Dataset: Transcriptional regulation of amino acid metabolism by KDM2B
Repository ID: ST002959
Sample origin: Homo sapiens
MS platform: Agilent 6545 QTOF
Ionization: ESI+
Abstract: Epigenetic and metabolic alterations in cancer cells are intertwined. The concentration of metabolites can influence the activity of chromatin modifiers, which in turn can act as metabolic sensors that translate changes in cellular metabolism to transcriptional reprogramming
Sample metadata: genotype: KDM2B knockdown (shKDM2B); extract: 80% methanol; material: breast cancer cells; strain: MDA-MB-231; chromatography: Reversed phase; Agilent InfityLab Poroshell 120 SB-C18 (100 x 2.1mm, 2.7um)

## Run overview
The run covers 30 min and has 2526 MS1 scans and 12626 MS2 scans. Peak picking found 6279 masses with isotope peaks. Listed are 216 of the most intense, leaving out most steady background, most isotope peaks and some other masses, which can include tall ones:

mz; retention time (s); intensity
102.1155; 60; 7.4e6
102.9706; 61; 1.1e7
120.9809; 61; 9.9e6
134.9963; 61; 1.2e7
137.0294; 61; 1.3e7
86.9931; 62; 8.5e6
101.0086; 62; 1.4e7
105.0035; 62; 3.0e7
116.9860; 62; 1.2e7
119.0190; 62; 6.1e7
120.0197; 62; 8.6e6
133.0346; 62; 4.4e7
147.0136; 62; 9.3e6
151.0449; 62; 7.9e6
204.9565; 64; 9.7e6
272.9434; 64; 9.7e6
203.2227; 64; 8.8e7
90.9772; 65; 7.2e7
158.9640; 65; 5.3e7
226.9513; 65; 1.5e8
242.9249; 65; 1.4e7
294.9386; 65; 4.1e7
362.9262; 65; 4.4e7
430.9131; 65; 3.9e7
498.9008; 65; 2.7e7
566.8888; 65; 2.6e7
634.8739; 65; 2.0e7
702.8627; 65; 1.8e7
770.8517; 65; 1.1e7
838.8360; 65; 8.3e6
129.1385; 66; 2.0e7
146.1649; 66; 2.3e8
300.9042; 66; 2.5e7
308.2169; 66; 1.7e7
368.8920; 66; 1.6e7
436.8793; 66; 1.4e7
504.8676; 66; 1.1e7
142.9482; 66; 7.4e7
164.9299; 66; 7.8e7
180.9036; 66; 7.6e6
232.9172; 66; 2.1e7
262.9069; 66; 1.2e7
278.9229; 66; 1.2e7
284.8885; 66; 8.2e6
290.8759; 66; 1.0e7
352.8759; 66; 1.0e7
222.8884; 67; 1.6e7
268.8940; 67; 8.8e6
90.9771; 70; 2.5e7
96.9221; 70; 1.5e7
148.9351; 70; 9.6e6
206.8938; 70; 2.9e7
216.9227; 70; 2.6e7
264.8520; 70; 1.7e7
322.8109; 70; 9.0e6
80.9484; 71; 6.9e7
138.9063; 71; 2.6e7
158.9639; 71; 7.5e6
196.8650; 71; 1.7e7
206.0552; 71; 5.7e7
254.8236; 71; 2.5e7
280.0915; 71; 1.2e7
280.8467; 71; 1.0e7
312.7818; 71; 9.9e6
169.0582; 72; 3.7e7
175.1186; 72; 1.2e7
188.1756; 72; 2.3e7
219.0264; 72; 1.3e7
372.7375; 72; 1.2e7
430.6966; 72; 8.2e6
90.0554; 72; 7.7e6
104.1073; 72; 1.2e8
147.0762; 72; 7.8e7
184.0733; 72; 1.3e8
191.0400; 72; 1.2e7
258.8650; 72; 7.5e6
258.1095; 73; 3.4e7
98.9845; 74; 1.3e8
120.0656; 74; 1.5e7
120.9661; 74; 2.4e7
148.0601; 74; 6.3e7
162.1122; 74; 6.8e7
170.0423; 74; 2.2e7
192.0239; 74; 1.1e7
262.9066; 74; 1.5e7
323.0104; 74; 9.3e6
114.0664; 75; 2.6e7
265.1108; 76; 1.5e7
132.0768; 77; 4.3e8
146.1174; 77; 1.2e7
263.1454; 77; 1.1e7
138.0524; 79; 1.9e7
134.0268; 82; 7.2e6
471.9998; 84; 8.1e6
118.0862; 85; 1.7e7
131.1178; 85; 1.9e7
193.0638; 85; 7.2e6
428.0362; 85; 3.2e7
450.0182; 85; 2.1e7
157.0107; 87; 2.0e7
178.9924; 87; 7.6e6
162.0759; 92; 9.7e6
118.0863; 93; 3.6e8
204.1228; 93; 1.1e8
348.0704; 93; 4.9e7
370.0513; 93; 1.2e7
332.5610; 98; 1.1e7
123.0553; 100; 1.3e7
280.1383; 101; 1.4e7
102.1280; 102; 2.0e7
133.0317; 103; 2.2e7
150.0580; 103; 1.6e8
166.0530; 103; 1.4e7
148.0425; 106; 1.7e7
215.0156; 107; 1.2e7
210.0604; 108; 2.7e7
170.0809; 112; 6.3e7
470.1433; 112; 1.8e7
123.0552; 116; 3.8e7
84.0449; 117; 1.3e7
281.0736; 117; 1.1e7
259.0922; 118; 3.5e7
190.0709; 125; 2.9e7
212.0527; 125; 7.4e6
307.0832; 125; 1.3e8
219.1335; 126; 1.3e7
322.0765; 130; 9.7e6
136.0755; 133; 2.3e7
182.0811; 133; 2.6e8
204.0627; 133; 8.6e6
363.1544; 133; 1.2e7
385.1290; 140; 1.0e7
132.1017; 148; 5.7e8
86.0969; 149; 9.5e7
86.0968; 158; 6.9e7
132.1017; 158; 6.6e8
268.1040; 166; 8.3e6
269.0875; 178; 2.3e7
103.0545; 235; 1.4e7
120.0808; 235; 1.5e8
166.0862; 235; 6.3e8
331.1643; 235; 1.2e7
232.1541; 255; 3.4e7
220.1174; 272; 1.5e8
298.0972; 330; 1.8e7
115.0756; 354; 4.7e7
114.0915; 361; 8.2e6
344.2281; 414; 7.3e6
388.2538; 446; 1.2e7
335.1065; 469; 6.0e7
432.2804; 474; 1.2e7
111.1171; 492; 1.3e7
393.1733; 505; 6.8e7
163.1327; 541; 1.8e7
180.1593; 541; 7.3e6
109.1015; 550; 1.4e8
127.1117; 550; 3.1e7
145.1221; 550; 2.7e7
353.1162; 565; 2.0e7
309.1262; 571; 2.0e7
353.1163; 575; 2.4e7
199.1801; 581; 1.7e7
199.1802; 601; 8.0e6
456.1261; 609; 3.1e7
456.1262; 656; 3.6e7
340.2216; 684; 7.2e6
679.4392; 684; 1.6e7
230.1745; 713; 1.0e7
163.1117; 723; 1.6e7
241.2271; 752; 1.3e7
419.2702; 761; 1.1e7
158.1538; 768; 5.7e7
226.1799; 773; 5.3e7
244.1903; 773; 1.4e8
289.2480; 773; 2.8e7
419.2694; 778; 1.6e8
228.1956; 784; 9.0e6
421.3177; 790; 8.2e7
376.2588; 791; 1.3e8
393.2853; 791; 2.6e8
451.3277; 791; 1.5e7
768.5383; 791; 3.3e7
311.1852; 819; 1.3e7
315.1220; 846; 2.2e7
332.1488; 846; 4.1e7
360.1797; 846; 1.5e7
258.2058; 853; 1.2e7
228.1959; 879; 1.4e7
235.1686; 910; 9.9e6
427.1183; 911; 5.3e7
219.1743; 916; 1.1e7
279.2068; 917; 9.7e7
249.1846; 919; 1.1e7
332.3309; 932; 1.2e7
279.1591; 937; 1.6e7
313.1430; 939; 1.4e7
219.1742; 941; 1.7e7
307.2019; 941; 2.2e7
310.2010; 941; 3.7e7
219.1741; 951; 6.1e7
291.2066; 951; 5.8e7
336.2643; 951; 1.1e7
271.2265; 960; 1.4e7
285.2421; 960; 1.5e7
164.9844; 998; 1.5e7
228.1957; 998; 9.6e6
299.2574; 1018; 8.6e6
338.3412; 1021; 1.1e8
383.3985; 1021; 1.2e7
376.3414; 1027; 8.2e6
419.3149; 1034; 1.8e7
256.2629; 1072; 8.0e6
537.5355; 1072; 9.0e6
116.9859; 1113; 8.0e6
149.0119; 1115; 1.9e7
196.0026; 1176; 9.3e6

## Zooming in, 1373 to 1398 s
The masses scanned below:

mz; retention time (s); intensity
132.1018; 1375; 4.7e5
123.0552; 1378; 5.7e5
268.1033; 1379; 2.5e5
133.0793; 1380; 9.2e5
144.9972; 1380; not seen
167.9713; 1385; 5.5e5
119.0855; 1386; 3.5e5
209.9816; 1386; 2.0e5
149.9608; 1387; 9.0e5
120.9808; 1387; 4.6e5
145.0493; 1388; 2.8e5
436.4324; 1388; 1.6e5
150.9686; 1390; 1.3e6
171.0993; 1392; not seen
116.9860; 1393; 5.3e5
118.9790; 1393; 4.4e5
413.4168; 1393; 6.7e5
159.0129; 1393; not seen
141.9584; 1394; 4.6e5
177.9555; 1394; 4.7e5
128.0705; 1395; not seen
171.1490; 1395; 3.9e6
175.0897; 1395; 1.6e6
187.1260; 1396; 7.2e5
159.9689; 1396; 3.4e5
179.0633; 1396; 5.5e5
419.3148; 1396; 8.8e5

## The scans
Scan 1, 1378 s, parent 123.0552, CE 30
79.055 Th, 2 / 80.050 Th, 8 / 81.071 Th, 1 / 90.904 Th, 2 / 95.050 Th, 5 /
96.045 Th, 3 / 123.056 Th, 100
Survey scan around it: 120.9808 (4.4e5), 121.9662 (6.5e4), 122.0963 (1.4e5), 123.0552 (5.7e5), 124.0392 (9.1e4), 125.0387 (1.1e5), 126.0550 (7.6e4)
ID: [M+H]+ of C6H6N2O; best candidate, uncertain: Nicotinamide, NC(=O)c1cccnc1. Likely class: Pyridines and derivatives.
Possible structures for C6H6N2O [M+H]+ (probability): Nicotinamide, NC(=O)c1cccnc1: 0.56; Isonicotinamide, NC(=O)c1ccncc1: 0.05; other: 0.39
Annotated peaks: 80.050 C5H6N+ (loss of HNCO); 96.045 C5H6NO+ (loss of HCN); 123.056 precursor

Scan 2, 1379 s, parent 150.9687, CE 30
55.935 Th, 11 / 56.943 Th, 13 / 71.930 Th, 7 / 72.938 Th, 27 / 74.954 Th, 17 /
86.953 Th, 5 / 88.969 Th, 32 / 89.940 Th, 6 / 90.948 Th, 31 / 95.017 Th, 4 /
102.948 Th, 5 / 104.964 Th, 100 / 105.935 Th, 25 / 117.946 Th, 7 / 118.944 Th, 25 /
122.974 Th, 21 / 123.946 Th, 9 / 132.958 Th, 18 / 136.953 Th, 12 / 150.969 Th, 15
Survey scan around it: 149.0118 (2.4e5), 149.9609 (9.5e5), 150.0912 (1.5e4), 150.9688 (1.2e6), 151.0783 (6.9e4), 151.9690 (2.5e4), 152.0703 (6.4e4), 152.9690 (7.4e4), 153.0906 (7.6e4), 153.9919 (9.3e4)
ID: Likely inorganic or metal-containing ion.

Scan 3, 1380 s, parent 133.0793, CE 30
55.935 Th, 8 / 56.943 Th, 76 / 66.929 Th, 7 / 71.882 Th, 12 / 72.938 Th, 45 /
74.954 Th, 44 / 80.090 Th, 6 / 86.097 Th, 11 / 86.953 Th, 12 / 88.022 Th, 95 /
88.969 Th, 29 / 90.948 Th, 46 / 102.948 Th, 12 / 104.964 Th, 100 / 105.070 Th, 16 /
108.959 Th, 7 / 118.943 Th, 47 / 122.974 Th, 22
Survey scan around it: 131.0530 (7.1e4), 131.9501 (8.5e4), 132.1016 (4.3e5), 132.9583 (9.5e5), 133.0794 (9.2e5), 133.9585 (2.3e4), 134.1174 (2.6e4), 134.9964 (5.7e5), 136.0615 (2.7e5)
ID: Best ion formula, uncertain: C5H13N2S+. Much of the strong signal is not assigned to this ion. The spectrum may be mixed.

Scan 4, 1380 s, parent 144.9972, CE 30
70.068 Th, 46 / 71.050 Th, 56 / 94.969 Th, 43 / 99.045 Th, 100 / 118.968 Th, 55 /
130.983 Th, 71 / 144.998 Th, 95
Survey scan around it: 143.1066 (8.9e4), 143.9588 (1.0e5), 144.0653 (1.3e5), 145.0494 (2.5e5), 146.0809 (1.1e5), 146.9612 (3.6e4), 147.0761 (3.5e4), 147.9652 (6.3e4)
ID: Likely inorganic or metal-containing ion. This scan alone may not settle the call.

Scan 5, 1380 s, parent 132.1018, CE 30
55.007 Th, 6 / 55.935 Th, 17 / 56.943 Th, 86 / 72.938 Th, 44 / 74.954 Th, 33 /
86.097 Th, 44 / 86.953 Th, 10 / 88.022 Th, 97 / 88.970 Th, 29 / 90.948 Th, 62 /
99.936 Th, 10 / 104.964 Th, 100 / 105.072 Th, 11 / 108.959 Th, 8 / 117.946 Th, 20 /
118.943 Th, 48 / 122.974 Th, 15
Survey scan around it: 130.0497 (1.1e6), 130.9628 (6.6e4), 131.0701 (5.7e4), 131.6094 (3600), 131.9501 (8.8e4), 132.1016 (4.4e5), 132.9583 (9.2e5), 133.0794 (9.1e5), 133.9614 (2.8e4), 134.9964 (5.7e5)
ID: Ion formula C6H14NO2+; adduct and structure open. Much of the strong signal is not assigned to this ion.

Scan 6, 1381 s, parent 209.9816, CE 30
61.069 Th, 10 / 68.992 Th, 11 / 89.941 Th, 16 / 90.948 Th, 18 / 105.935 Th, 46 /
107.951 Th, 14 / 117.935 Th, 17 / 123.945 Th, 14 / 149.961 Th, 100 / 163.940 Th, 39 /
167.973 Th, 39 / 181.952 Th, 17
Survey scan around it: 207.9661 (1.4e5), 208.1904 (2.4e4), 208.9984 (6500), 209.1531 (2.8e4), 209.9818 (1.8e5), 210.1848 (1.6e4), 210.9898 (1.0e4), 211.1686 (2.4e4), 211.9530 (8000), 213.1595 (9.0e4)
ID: Likely inorganic or metal-containing ion.

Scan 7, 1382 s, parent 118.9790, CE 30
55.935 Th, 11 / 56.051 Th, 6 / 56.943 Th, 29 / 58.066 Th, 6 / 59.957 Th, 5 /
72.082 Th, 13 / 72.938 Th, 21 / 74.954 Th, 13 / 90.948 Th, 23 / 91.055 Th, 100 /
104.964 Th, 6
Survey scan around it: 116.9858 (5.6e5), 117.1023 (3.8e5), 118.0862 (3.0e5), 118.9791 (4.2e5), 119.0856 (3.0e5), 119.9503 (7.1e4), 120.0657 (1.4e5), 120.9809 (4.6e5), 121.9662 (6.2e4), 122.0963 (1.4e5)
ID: Likely inorganic or metal-containing ion.

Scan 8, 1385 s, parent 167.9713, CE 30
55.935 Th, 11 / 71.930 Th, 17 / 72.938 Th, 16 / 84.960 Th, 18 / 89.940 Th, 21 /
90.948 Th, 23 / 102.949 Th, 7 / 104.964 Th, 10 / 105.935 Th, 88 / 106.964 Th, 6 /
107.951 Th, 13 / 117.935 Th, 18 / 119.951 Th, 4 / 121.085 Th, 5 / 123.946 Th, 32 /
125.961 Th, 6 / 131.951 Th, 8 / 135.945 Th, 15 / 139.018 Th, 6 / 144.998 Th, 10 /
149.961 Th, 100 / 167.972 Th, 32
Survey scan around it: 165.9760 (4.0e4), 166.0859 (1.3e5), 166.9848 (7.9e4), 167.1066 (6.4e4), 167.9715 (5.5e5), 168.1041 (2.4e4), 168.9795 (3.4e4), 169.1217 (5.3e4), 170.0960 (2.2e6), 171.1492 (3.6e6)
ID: Likely inorganic or metal-containing ion.

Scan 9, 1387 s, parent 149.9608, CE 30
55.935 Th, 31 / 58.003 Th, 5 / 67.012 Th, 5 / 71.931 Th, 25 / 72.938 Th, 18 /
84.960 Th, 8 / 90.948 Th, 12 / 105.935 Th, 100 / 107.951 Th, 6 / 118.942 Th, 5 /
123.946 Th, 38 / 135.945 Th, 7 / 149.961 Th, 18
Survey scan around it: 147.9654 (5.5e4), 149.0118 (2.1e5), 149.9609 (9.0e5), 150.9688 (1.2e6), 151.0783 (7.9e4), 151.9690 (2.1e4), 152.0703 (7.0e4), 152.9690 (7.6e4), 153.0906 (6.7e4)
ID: Likely inorganic or metal-containing ion.

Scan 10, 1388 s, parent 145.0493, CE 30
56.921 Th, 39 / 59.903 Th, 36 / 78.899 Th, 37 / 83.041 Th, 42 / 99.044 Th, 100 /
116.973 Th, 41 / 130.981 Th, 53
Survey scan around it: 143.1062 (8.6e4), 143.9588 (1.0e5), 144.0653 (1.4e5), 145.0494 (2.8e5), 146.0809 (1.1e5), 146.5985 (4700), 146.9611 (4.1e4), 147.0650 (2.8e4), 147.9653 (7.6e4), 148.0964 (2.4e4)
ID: Ion formula C6H9O4+; adduct and structure open. May be an in-source fragment. Much of the strong signal is not assigned to this ion.

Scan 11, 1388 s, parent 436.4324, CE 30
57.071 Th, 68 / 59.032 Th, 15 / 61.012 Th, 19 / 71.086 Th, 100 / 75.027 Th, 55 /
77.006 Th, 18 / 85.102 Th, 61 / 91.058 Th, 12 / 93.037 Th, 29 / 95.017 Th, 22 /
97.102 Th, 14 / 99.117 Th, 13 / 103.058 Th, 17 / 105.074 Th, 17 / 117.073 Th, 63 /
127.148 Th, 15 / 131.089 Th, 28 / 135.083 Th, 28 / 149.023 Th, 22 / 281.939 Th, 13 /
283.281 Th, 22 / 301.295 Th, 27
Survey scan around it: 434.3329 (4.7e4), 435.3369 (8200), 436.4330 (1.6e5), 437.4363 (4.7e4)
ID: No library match. No formula scored well. Fragments with one fitting formula: 99.117 C7H15+, 97.102 C7H13+, 85.102 C6H13+, 71.086 C5H11+.

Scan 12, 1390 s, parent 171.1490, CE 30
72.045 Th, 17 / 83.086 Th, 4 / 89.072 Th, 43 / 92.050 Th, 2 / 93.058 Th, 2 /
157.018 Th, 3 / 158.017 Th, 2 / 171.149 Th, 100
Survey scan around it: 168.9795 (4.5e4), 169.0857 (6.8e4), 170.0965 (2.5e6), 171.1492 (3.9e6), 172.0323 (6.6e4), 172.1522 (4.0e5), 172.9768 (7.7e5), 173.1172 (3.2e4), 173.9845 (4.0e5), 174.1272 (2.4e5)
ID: [M+H]+ of C9H18N2O; best candidate, uncertain: 3-Cyclohexyl-1,1-dimethylurea, CN(C)C(=O)NC1CCCCC1.
Possible structures for C9H18N2O [M+H]+ (probability): 3-Cyclohexyl-1,1-dimethylurea, CN(C)C(=O)NC1CCCCC1: 0.65; other: 0.35
Annotated peaks: 72.045 C3H6NO+ (loss of C6H13N); 83.086 C6H11+ (loss of C3H8N2O); 89.072 C3H9N2O+ (loss of C6H10); 92.050 C6H6N+; 171.149 precursor

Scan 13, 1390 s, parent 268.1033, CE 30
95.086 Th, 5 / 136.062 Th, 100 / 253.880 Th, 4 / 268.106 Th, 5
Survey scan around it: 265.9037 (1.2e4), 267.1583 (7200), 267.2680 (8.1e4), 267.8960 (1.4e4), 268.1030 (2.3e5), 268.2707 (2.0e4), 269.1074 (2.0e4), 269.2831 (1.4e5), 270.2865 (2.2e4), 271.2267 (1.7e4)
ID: [M+H]+ of C10H13N5O4; best candidate, uncertain: Adenosine, Nc1ncnc2c1ncn2C1OC(CO)C(O)C1O. Likely class: Purine nucleosides.
Possible structures for C10H13N5O4 [M+H]+ (probability): Adenosine, Nc1ncnc2c1ncn2C1OC(CO)C(O)C1O: 0.54; other: 0.46
Annotated peaks: 95.086 C7H11+; 136.062 C5H6N5+; 268.106 precursor

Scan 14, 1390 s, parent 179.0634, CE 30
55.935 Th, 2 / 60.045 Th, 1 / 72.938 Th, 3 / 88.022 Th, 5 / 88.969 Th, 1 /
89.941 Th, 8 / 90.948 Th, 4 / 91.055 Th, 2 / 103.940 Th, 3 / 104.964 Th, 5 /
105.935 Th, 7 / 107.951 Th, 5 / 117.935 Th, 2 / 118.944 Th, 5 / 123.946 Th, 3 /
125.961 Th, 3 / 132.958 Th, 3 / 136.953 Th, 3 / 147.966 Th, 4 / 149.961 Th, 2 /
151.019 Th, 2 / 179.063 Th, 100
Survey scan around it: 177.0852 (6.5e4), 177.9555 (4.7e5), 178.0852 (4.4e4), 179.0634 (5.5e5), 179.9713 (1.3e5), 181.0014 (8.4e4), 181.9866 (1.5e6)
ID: Likely inorganic or metal-containing ion.

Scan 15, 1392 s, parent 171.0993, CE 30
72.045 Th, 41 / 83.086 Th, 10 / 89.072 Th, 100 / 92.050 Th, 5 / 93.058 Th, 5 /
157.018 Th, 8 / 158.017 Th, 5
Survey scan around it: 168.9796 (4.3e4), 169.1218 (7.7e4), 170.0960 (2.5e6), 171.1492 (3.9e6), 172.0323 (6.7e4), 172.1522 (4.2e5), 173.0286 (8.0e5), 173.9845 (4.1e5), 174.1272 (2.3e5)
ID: Ion formula C12H12N+; adduct and structure open. The selected precursor is its M+1 isotope peak.

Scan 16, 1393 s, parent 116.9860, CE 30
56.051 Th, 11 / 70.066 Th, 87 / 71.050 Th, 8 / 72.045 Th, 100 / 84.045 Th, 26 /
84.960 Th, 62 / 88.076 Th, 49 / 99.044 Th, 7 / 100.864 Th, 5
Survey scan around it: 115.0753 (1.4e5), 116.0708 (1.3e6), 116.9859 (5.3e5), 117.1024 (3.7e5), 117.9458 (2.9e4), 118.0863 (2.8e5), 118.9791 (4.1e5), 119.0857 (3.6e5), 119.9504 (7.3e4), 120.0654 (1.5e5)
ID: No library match. No formula scored well. Mass differences fit CH4O to 84.960.

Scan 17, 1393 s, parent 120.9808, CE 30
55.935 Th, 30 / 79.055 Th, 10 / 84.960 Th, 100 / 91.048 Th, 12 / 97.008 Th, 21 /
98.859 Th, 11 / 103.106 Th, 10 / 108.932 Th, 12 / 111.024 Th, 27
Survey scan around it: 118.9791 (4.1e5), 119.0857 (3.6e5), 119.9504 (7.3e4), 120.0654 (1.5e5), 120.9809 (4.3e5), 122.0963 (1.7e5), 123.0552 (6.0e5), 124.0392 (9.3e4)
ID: Likely inorganic or metal-containing ion. This scan alone may not settle the call.

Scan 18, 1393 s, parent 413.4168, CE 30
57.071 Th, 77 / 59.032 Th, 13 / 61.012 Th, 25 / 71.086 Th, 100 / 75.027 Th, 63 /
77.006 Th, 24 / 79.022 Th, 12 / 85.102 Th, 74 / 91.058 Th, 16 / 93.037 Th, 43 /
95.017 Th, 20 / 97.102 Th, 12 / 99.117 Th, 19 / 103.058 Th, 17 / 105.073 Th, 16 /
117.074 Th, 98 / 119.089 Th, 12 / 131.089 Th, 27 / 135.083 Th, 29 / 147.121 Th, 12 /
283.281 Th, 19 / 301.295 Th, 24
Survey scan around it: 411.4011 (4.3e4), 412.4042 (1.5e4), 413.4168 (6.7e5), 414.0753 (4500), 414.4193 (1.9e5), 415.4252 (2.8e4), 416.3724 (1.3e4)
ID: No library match. No formula scored well. Fragments with one fitting formula: 99.117 C7H15+, 97.102 C7H13+, 85.102 C6H13+, 71.086 C5H11+.

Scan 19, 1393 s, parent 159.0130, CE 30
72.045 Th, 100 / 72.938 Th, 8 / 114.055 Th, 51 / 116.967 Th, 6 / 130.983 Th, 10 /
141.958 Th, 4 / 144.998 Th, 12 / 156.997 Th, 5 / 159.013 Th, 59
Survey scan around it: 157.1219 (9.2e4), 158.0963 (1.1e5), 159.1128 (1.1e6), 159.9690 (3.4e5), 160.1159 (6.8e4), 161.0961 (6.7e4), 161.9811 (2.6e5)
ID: Likely inorganic or metal-containing ion. This scan alone may not settle the call.

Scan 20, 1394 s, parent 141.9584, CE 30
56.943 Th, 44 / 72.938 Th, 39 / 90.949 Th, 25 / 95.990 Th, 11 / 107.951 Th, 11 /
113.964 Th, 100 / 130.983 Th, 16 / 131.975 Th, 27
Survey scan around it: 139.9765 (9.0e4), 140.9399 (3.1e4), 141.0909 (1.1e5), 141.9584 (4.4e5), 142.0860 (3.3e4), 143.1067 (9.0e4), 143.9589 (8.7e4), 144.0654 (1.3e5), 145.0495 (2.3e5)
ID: Likely inorganic or metal-containing ion.

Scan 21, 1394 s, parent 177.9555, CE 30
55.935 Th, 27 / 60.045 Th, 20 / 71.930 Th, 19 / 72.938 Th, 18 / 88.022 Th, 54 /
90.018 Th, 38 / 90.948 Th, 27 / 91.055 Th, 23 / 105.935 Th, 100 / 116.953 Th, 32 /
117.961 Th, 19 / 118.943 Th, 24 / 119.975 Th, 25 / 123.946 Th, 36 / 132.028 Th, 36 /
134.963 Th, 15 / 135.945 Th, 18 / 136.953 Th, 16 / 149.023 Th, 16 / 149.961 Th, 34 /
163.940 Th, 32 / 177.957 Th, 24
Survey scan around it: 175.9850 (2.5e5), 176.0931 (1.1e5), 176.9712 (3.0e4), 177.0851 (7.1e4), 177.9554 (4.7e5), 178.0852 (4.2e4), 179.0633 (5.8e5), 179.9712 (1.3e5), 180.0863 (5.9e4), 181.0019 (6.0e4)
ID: Likely inorganic or metal-containing ion.

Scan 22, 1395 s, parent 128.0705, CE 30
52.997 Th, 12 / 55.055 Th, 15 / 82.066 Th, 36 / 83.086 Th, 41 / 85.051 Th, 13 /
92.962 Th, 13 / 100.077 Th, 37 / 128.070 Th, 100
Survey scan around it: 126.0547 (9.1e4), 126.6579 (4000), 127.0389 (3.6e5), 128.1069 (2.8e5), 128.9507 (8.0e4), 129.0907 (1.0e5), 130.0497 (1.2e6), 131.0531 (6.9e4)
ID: Ion formula C6H10NO2+; adduct and structure open.
Possible structures for C6H9NO2 [M+H]+ (probability): 2-azabicyclo[3.1.0]hexan-1-yl formate, O=COC12CC1CCN2: 0.14; (2-aminocyclopenten-1-yl) formate, NC1=C(OC=O)CCC1: 0.04; 4-amino-2,3-dimethyl-2H-furan-5-one, CC1=C(N)C(=O)OC1C: 0.04; other: 0.78
Annotated peaks: 55.055 C4H7+ (loss of C2H3NO2); 82.066 C5H8N+ (loss of CH2O2); 100.077 C5H10NO+ (loss of CO); 128.070 precursor

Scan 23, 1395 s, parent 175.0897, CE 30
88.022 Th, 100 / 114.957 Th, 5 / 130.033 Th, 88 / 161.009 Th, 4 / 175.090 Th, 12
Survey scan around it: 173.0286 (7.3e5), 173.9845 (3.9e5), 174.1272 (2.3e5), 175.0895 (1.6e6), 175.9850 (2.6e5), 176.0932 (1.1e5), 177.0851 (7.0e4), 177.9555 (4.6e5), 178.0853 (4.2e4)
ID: Ion C7H15N2OS+, likely [M+H]+ of C7H14N2OS; structure open.
Possible structures for C7H14N2OS [M+H]+ (probability): N,N-dimethylmorpholine-4-carbothioamide, CN(C)C(=S)N1CCOCC1: 0.36; other: 0.64
Annotated peaks: 88.022 C3H6NS+ (loss of C4H9NO); 130.033 C5H8NOS+ (loss of C2H7N); 175.090 precursor

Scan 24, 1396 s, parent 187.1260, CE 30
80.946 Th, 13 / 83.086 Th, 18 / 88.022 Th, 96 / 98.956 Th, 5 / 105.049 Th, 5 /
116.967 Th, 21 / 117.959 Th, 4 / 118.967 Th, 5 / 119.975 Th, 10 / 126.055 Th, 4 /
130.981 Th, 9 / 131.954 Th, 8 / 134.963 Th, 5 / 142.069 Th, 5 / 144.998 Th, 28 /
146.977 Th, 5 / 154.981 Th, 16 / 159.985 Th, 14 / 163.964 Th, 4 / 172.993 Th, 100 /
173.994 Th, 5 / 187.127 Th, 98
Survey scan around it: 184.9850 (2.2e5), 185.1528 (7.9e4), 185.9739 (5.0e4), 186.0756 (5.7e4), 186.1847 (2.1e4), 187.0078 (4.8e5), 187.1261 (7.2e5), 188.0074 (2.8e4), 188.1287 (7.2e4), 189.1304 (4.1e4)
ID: Ion C9H19N2S+, likely [M+H]+ of C9H18N2S; structure open.

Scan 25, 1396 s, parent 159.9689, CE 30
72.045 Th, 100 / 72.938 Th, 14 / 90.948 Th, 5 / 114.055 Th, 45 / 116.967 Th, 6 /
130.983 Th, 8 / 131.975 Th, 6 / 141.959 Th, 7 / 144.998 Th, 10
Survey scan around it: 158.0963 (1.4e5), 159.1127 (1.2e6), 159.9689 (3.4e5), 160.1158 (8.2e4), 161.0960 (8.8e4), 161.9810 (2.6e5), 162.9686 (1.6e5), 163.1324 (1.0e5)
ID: Likely inorganic or metal-containing ion. This scan alone may not settle the call.

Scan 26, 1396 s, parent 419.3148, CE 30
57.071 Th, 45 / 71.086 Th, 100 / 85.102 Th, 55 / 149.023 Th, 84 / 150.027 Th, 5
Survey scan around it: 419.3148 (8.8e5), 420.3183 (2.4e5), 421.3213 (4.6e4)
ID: Ion C26H43O4+, likely [M+H]+ of C26H42O4; structure open. The call may need more than this one scan.
Annotated peaks: 57.071 C4H9+; 71.086 C5H11+; 85.102 C6H13+; 149.023 C8H5O3+

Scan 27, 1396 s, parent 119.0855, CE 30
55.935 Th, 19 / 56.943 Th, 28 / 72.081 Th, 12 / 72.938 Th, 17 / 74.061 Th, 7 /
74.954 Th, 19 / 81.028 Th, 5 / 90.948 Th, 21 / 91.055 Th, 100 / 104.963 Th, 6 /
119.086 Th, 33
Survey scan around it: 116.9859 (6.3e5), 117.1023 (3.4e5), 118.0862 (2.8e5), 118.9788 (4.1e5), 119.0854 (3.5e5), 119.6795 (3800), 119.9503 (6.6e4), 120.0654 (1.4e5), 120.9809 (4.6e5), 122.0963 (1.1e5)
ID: Ion formula C9H11+; adduct and structure open. May be an in-source fragment. The spectrum may be mixed.

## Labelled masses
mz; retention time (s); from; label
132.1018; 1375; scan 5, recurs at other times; probably C6H14NO2+ (the spectrum may be mixed) (perhaps background, or a peak's tail)
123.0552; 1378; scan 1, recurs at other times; tentatively Nicotinamide, C6H6N2O [M+H]+ (perhaps background, or a peak's tail)
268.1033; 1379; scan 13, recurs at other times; tentatively Adenosine, C10H13N5O4 [M+H]+ (perhaps background, or a peak's tail)
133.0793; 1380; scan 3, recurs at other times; tentatively C5H13N2S+ (the spectrum may be mixed) (perhaps background, or a peak's tail)
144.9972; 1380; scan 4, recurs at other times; probably an inorganic or metal-containing ion (not in the survey scan, so doubtful) (perhaps background, or a peak's tail)
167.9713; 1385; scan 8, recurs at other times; probably an inorganic or metal-containing ion (perhaps background, or a peak's tail)
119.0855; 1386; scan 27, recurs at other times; probably C9H11+ (the spectrum may be mixed) (perhaps background, or a peak's tail)
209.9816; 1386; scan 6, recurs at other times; probably an inorganic or metal-containing ion (perhaps background, or a peak's tail)
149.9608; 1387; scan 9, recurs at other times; probably an inorganic or metal-containing ion (perhaps background, or a peak's tail)
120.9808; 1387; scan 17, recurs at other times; probably an inorganic or metal-containing ion (perhaps background, or a peak's tail)
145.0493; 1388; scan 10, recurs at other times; probably C6H9O4+ (the spectrum may be mixed) (perhaps background, or a peak's tail)
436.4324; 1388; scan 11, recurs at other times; unknown (perhaps background, or a peak's tail)
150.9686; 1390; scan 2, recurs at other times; probably an inorganic or metal-containing ion (perhaps background, or a peak's tail)
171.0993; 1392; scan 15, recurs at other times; perhaps an isotope peak of C12H12N+ (not in the survey scan, so doubtful) (perhaps background, or a peak's tail)
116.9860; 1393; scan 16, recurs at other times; unknown (perhaps background, or a peak's tail)
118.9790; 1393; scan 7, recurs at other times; probably an inorganic or metal-containing ion (perhaps background, or a peak's tail)
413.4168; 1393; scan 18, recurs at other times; unknown (perhaps background, or a peak's tail)
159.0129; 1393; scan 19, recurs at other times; probably an inorganic or metal-containing ion (not in the survey scan, so doubtful) (perhaps background, or a peak's tail)
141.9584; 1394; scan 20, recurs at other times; probably an inorganic or metal-containing ion (perhaps background, or a peak's tail)
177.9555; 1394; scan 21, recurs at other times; probably an inorganic or metal-containing ion (perhaps background, or a peak's tail)
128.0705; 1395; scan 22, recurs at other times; C6H10NO2+ (not in the survey scan, so doubtful) (perhaps background, or a peak's tail)
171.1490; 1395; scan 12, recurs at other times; tentatively 3-Cyclohexyl-1,1-dimethylurea, C9H18N2O [M+H]+ (perhaps background, or a peak's tail)
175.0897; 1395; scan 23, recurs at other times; probably C7H14N2OS [M+H]+ (perhaps background, or a peak's tail)
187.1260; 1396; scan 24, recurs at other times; probably C9H18N2S [M+H]+ (perhaps background, or a peak's tail)
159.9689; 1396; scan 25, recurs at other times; probably an inorganic or metal-containing ion (perhaps background, or a peak's tail)
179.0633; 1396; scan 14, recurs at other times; probably an inorganic or metal-containing ion (perhaps background, or a peak's tail)
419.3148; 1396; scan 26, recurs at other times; probably C26H42O4 [M+H]+ (perhaps background, or a peak's tail)